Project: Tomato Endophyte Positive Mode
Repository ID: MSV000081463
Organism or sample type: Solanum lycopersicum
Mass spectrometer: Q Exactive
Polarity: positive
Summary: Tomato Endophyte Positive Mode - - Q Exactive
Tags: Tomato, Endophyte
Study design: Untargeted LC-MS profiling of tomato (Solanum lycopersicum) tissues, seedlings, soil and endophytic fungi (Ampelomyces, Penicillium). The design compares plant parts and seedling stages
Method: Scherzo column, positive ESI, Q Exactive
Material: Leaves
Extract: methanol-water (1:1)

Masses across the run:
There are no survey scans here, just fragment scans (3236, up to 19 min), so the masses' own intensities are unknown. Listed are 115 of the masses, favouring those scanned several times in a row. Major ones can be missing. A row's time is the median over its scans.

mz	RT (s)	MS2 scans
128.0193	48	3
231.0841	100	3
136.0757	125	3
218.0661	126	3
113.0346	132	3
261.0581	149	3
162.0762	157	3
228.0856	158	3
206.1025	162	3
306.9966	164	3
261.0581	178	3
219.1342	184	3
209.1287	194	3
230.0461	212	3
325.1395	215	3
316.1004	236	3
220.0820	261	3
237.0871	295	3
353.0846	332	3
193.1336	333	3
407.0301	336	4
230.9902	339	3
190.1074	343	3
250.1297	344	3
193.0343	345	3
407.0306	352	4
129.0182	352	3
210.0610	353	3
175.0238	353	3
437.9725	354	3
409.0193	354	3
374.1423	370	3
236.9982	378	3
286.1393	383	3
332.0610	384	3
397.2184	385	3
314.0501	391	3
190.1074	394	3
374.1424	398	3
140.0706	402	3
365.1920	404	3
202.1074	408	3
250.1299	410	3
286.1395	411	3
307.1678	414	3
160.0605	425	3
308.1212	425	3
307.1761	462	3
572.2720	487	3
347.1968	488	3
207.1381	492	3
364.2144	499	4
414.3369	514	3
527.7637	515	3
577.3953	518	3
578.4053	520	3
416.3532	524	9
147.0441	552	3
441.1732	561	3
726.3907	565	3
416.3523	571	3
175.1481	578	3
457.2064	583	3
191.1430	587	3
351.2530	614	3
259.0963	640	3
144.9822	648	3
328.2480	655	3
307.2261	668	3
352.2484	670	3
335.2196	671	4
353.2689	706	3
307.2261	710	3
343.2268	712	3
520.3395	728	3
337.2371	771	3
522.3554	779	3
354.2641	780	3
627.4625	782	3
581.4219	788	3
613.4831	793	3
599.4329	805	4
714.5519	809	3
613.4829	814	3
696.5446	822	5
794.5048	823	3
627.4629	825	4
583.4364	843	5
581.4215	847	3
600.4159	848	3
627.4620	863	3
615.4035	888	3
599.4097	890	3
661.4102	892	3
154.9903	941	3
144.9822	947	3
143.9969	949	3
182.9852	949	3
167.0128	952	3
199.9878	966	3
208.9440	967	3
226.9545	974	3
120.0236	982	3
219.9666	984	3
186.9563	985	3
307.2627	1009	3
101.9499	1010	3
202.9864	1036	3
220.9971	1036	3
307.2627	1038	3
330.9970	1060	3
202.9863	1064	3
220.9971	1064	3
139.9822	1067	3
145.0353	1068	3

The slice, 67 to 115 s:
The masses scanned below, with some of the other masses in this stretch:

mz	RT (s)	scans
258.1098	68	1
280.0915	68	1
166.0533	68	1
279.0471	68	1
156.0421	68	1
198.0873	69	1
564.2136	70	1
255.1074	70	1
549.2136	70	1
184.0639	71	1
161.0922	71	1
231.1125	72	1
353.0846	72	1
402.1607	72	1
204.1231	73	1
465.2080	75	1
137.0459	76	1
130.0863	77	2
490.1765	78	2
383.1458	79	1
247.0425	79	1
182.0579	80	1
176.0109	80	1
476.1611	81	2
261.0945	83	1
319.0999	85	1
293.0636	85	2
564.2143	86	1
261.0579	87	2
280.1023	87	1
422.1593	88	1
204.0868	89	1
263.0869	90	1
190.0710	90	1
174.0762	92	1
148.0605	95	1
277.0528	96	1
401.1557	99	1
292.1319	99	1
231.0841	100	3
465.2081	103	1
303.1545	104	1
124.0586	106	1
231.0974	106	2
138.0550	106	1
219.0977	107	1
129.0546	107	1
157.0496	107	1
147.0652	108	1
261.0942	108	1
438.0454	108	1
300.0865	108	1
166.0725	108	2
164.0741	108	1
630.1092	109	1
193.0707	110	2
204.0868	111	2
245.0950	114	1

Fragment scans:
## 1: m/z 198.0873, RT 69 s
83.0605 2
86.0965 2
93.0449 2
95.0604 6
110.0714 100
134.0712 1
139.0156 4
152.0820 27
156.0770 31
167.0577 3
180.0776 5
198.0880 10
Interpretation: [M+H]+ of N-Acetylhistidine (C8H11N3O3); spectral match. CC(=O)NC(Cc1cnc[nH]1)C(=O)O. Class: Organic acids and derivatives / Carboxylic acids and derivatives.
Peak formulas, by exact mass: 198.0880 C8H12N3O3+ (precursor); 180.0776 C8H10N3O2+ (loss of H2O); 156.0770 C6H10N3O2+ (loss of C2H2O); 152.0820 C7H10N3O+ (loss of CH2O2); 134.0712 C7H8N3+ (loss of CH2O2 + H2O); 110.0714 C5H8N3+ histidine immonium; 95.0604 C5H7N2+

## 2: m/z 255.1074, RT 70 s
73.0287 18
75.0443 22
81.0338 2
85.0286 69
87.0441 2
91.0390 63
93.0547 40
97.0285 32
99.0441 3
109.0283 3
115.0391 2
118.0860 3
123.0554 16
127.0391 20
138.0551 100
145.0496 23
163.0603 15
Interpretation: Composition C9H19O8+; not identified further. Likely class: Glycerolipids.
Peak formulas, by exact mass: 163.0603 C6H11O5+ (loss of C3H8O3); 145.0496 C6H9O4+; 127.0391 C6H7O3+; 97.0285 C5H5O2+; 93.0547 C3H9O3+; 91.0390 C3H7O3+; 85.0286 C4H5O2+; 75.0443 C3H7O2+; 73.0287 C3H5O2+

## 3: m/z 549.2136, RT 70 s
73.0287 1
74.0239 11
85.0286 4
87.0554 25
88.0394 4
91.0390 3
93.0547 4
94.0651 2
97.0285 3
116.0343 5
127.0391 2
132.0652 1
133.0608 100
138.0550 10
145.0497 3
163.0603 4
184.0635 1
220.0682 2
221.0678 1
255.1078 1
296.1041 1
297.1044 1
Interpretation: Fragments with one fitting formula: 138.0550 C7H8NO2+, 116.0343 C4H6NO3+, 87.0554 C3H7N2O+, 74.0239 C2H4NO2+. Tentative formulas, best first: C19H37N2O16+, score 0.15. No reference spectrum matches.

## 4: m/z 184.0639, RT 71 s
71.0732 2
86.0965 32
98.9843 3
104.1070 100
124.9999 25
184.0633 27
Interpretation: [M+H]+ of C5H13NO4S, probably choline sulfate, C[N+](C)(C)CCOS(=O)(=O)[O-]. Likely class: Organic sulfuric acids and derivatives.
Possible structures for C5H13NO4S [M+H]+ (probability): choline sulfate, C[N+](C)(C)CCOS(=O)(=O)[O-]: 0.74; none of these: 0.26
Peak formulas, by exact mass: 184.0633 C5H14NO4S+ (precursor); 104.1070 C5H14NO+ choline; 86.0965 C5H12N+ (loss of H2O4S)

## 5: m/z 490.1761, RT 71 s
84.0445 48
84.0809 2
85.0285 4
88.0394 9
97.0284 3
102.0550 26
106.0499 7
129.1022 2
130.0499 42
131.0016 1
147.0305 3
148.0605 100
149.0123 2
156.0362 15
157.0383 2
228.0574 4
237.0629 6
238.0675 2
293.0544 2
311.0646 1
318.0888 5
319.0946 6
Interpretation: Likely magnesium adduct ion: MgC17H30N4O11+.

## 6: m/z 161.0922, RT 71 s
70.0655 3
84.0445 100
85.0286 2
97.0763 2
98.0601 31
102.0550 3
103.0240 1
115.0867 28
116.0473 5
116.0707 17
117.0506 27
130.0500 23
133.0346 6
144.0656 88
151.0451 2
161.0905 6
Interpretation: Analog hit: Glutamic acid gamma methyl ester | COC(=O)CCC(N)C(=O)O | [M+H]+ | delta -0.9840 | +HN -O. 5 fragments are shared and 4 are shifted. Formula C6H12N2O3, [M+H]+. Reads as O replaced by NH (such as acid to amide). The scaffold is a hypothesis.
Peak formulas, by exact mass: 161.0905 C6H13N2O3+ (precursor); 144.0656 C6H10NO3+ (loss of NH3); 130.0500 C5H8NO3+ (loss of CH5N); 116.0707 C5H10NO2+ (loss of CH3NO); 115.0867 C5H11N2O+ (loss of CH2O2); 102.0550 C4H8NO2+ (loss of C2H5NO); 98.0601 C5H8NO+ (loss of CH5NO2); 97.0763 C5H9N2+ (loss of CH2O2 + H2O); 85.0286 C4H5O2+ (loss of C2H8N2O); 84.0445 C4H6NO+ (loss of C2H7NO2)

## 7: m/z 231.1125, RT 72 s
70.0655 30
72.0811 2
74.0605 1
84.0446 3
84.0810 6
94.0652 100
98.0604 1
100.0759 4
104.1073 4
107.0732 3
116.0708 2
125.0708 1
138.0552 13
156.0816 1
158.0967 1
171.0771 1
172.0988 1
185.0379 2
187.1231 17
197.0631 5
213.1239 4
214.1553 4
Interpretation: Composition C13H15N2O2+; not identified further.
Peak formulas, by exact mass: 187.1231 C12H15N2+ (loss of CO2); 138.0552 C7H8NO2+ (loss of C6H7N); 94.0652 C6H8N+; 84.0810 C5H10N+; 70.0655 C4H8N+

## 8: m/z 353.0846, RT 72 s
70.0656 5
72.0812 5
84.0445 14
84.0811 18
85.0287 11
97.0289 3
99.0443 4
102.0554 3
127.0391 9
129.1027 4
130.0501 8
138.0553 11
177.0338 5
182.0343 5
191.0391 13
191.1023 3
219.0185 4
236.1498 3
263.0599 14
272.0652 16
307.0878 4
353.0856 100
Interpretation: Fragments with one fitting formula: 138.0553 C7H8NO2+, 130.0501 C5H8NO3+, 129.1027 C6H13N2O+, 127.0391 C6H7O3+, 102.0554 C4H8NO2+, 99.0443 C5H7O2+, 97.0289 C5H5O2+, 85.0287 C4H5O2+, 84.0811 C5H10N+, 84.0445 C4H6NO+, 72.0812 C4H10N+, 70.0656 C4H8N+. Commonly read as 84.0811 (lysine or pipecolate immonium), 84.0445 (glutamate or glutamine fragment), 70.0656 (proline immonium), though other structures fit. No confident formula. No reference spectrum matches.

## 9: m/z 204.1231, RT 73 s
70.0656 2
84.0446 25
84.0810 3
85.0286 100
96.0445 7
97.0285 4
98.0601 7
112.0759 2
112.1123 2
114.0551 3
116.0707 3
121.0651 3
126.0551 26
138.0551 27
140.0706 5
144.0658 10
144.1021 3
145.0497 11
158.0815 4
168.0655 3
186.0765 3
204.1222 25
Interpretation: Composition C9H18NO4+; not identified further.
Peak formulas, by exact mass: 204.1222 C9H18NO4+ (precursor); 158.0815 C7H12NO3+ (loss of C2H6O); 145.0497 C6H9O4+ (loss of C3H9N); 144.0658 C6H10NO3+ (loss of C3H8O); 140.0706 C7H10NO2+; 138.0551 C7H8NO2+; 126.0551 C6H8NO2+; 98.0601 C5H8NO+; 97.0285 C5H5O2+; 96.0445 C5H6NO+; 85.0286 C4H5O2+; 84.0446 C4H6NO+

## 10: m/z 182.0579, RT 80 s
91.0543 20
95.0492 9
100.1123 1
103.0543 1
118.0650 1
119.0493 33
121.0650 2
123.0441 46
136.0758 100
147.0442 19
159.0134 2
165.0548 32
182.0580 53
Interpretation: Composition C10H9NNaO+; not identified further. Another ion of the same compound would help confirm this. Much of the strong signal is not assigned to this ion.

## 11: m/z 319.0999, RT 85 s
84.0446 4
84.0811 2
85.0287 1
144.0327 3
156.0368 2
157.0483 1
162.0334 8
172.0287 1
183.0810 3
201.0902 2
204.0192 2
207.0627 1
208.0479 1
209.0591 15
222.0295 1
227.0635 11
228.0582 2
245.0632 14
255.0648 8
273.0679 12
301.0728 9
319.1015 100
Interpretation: Fragments with one fitting formula: 84.0811 C5H10N+, 84.0446 C4H6NO+. Commonly read as 84.0446 (glutamate or glutamine fragment), though other structures fit. No confident formula. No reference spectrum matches.

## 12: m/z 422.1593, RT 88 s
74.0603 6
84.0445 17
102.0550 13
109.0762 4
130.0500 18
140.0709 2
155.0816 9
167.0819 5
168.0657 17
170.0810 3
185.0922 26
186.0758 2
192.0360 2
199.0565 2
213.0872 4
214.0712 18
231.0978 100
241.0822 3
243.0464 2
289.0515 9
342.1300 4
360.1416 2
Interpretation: Fragments with one fitting formula: 168.0657 C8H10NO3+, 167.0819 C8H11N2O2+, 155.0816 C7H11N2O2+, 130.0500 C5H8NO3+, 102.0550 C4H8NO2+, 84.0445 C4H6NO+, 74.0603 C3H8NO+. Commonly read as 84.0445 (glutamate or glutamine fragment), though other structures fit. Tentative formulas, best first: C16H28N3O8S+, score 0.33. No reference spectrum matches.

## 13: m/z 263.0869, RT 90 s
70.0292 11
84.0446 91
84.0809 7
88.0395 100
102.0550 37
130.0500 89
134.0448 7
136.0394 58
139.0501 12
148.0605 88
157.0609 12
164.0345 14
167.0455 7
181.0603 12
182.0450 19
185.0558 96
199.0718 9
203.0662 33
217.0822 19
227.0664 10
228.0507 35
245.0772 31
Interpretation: C9H14N2O7, seen as [M+H]+. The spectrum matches Asp-Glu, NC(CC(=O)O)C(=O)NC(CCC(=O)O)C(=O)O (MSI level 2). Belongs to Organic acids and derivatives / Carboxylic acids and derivatives.
Peak formulas, by exact mass: 245.0772 C9H13N2O6+ (loss of H2O); 228.0507 C9H10NO6+ (loss of H2O + NH3); 227.0664 C9H11N2O5+ (loss of 2 H2O); 217.0822 C8H13N2O5+ (loss of CH2O2); 203.0662 C7H11N2O5+ (loss of C2H4O2); 199.0718 C8H11N2O4+ (loss of CH2O2 + H2O); 185.0558 C7H9N2O4+ (loss of C2H6O3); 182.0450 C8H8NO4+; 181.0603 C8H9N2O3+; 164.0345 C8H6NO3+; 157.0609 C6H9N2O3+; 148.0605 C5H10NO4+ (*NC(CCC(=O)O)C(=O)O); 136.0394 C7H6NO2+; 130.0500 C5H8NO3+; 102.0550 C4H8NO2+; 88.0395 C3H6NO2+; 84.0446 C4H6NO+; 70.0292 C3H4NO+

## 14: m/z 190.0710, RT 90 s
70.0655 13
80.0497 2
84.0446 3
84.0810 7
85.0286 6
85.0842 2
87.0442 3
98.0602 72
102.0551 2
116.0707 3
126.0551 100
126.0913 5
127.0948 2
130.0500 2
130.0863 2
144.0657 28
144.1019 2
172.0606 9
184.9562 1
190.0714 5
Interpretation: Likely formula C7H11NO5 ([M+H]+, ion C7H12NO5+). Likely class: Carboxylic acids and derivatives.
Possible structures for C7H11NO5 [M+H]+ (probability): 2-[formyl(methyl)amino]pentanedioic acid, CN(C=O)C(CCC(=O)O)C(=O)O: 0.07; 2-keto-6 amino-pimelic acid, NC(CCCC(=O)C(=O)O)C(=O)O: 0.03; O=CCNC(CCC(=O)O)C(=O)O (in silico): 0.03; none of these: 0.87
Peak formulas, by exact mass: 190.0714 C7H12NO5+ (precursor); 172.0606 C7H10NO4+ (loss of H2O); 144.0657 C6H10NO3+ (loss of CH2O2); 126.0551 C6H8NO2+ (loss of CH2O2 + H2O); 98.0602 C5H8NO+ (loss of C2H4O4); 85.0286 C4H5O2+; 84.0810 C5H10N+; 70.0655 C4H8N+

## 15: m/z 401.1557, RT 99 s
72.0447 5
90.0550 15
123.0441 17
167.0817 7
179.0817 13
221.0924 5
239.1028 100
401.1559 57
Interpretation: Ion formula probably C17H25N2O9+. Another ion of the same compound would help confirm this.
Peak formulas, by exact mass: 401.1559 C17H25N2O9+ (precursor); 239.1028 C11H15N2O4+; 221.0924 C11H13N2O3+; 179.0817 C9H11N2O2+; 167.0817 C8H11N2O2+; 123.0441 C7H7O2+; 90.0550 C3H8NO2+; 72.0447 C3H6NO+

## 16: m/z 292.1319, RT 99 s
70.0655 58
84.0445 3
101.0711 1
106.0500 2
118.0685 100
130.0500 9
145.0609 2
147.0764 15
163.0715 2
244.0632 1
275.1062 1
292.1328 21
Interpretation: Likely formula C11H21N3O4S ([M+H]+, ion C11H22N3O4S+). Likely class: Carboxylic acids and derivatives.
Possible structures for C11H21N3O4S [M+H]+ (probability): CNC(CCSC)C(=O)NC(CCC(N)=O)C(=O)O (in silico): 0.22; none of these: 0.78
Peak formulas, by exact mass: 292.1328 C11H22N3O4S+ (precursor); 147.0764 C5H11N2O3+; 130.0500 C5H8NO3+; 118.0685 C5H12NS+; 70.0655 C4H8N+

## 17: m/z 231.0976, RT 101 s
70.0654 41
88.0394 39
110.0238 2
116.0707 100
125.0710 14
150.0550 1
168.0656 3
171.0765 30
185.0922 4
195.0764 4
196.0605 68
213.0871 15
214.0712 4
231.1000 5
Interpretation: Composition C9H15N2O5+; not identified further. Likely class: Carboxylic acids and derivatives.
Peak formulas, by exact mass: 231.1000 C9H15N2O5+ (precursor); 213.0871 C9H13N2O4+ (loss of H2O); 196.0605 C9H10NO4+ (loss of H2O + NH3); 185.0922 C8H13N2O3+ (loss of CH2O2); 171.0765 C7H11N2O3+ (loss of C2H4O2); 125.0710 C6H9N2O+; 116.0707 C5H10NO2+; 88.0394 C3H6NO2+; 70.0654 C4H8N+

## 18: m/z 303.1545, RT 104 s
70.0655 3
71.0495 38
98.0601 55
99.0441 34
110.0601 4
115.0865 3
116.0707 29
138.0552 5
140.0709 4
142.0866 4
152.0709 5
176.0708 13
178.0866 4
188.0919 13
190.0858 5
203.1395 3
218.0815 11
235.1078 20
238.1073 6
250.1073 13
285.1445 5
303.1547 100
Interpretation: Composition C13H23N2O6+; not identified further. Likely class: Carboxylic acids and derivatives.
Peak formulas, by exact mass: 303.1547 C13H23N2O6+ (precursor); 285.1445 C13H21N2O5+ (loss of H2O); 250.1073 C13H16NO4+ (loss of 2 H2O + NH3); 238.1073 C12H16NO4+; 235.1078 C12H15N2O3+; 218.0815 C12H12NO3+; 203.1395 C9H19N2O3+; 190.0858 C11H12NO2+; 188.0919 C8H14NO4+; 178.0866 C10H12NO2+; 176.0708 C10H10NO2+; 152.0709 C8H10NO2+; 142.0866 C7H12NO2+; 140.0709 C7H10NO2+; 138.0552 C7H8NO2+; 116.0707 C5H10NO2+; 115.0865 C5H11N2O+; 110.0601 C6H8NO+; 99.0441 C5H7O2+; 98.0601 C5H8NO+; 71.0495 C4H7O+; 70.0655 C4H8N+

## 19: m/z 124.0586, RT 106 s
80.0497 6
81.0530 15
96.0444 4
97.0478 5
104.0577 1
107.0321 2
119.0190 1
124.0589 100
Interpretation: Ion formula probably C6H7N2O+. What was isolated is the M+1 isotope of that ion.

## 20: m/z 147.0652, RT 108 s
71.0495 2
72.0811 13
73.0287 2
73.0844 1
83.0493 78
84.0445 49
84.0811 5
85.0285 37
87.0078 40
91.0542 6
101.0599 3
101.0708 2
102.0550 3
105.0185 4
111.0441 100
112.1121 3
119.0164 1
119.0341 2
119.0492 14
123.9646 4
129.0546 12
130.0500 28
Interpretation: Composition C6H11O4+; not identified further. May be an in-source fragment.
Peak formulas, by exact mass: 129.0546 C6H9O3+ (loss of H2O); 111.0441 C6H7O2+ (loss of 2 H2O); 105.0185 C3H5O4+ (loss of C3H6); 87.0078 C3H3O3+ (loss of C3H8O); 85.0285 C4H5O2+ (loss of C2H6O2); 83.0493 C5H7O+ (loss of CH2O2 + H2O)

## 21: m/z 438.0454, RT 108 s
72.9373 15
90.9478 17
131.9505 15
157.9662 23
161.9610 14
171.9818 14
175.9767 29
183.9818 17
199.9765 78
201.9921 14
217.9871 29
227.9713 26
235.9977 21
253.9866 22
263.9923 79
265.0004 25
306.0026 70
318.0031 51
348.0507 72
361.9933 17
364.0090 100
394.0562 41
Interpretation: Likely iron adduct ion: FeC14H22O12+.

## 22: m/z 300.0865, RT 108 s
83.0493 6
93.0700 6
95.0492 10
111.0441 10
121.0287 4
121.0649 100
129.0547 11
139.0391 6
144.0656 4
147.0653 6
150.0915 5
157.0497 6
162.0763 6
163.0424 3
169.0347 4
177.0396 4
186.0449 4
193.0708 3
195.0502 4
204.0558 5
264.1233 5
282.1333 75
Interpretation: Fragments with one fitting formula: 139.0391 C7H7O3+, 129.0547 C6H9O3+, 121.0649 C8H9O+, 111.0441 C6H7O2+, 95.0492 C6H7O+, 93.0700 C7H9+, 83.0493 C5H7O+. No confident formula. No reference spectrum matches.

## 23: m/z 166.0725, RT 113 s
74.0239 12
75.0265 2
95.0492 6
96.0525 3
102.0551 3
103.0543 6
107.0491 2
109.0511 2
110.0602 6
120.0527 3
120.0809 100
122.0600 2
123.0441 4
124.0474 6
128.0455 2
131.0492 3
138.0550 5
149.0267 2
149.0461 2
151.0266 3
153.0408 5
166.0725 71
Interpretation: Ion formula probably C6H8N5O+.

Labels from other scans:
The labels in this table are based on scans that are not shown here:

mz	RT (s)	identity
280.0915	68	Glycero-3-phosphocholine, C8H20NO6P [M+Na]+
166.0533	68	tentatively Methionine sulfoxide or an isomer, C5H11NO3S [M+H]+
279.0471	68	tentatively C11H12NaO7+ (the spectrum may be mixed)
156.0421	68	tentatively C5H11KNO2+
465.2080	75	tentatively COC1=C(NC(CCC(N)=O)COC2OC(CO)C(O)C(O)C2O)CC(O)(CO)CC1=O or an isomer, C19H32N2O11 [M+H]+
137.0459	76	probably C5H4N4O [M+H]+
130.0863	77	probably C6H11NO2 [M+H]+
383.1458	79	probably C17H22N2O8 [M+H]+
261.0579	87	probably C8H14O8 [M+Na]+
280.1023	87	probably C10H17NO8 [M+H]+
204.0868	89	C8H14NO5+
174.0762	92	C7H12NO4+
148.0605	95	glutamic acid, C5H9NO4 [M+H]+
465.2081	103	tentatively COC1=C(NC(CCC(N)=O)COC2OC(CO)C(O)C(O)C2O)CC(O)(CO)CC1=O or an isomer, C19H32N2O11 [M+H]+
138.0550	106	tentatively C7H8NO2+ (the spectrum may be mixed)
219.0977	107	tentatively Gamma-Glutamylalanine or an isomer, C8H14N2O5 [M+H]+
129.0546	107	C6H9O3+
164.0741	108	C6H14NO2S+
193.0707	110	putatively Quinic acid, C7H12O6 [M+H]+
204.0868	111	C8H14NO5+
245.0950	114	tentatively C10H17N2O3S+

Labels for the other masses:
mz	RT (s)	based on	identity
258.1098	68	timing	probably [M+H]+ of the molecule that gives 280.0915 (Glycero-3-phosphocholine)
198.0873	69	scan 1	putatively N-Acetylhistidine, C8H11N3O3 [M+H]+
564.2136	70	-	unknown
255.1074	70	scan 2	C9H19O8+
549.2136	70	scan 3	unknown
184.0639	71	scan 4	likely choline sulfate, C5H13NO4S [M+H]+
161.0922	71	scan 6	probably C6H12N2O3 [M+H]+
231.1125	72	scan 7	C13H15N2O2+
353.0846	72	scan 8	unknown
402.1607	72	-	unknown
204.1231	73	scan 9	C9H18NO4+
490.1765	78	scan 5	probably a magnesium adduct ion
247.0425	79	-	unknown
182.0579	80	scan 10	probably C10H9NNaO+ (the spectrum may be mixed)
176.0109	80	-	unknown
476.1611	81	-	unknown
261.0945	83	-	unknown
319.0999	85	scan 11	unknown
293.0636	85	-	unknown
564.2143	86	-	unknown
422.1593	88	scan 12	unknown
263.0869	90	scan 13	putatively Asp-Glu, C9H14N2O7 [M+H]+
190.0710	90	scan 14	probably C7H11NO5 [M+H]+
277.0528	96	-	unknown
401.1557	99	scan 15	tentatively C17H25N2O9+
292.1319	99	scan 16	probably C11H21N3O4S [M+H]+
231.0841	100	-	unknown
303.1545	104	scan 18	C13H23N2O6+
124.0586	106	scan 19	perhaps an isotope peak of C6H7N2O+
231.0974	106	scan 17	C9H15N2O5+
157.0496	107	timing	probably [M+H-2H2O]+ of the molecule that gives 193.0707 (putatively Quinic acid)
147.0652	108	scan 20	C6H11O4+
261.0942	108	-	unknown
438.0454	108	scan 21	probably an iron adduct ion
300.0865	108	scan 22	unknown
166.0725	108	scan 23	tentatively C6H8N5O+
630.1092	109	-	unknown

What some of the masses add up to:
- At 68 s, 2 masses probably come from one molecule, Glycero-3-phosphocholine (C8H20NO6P): 280.0915 [M+Na]+ and 258.1098 [M+H]+.
- At 110 s, 2 masses probably come from one molecule, putatively Quinic acid (C7H12O6): 193.0707 [M+H]+ and 157.0496 [M+H-2H2O]+.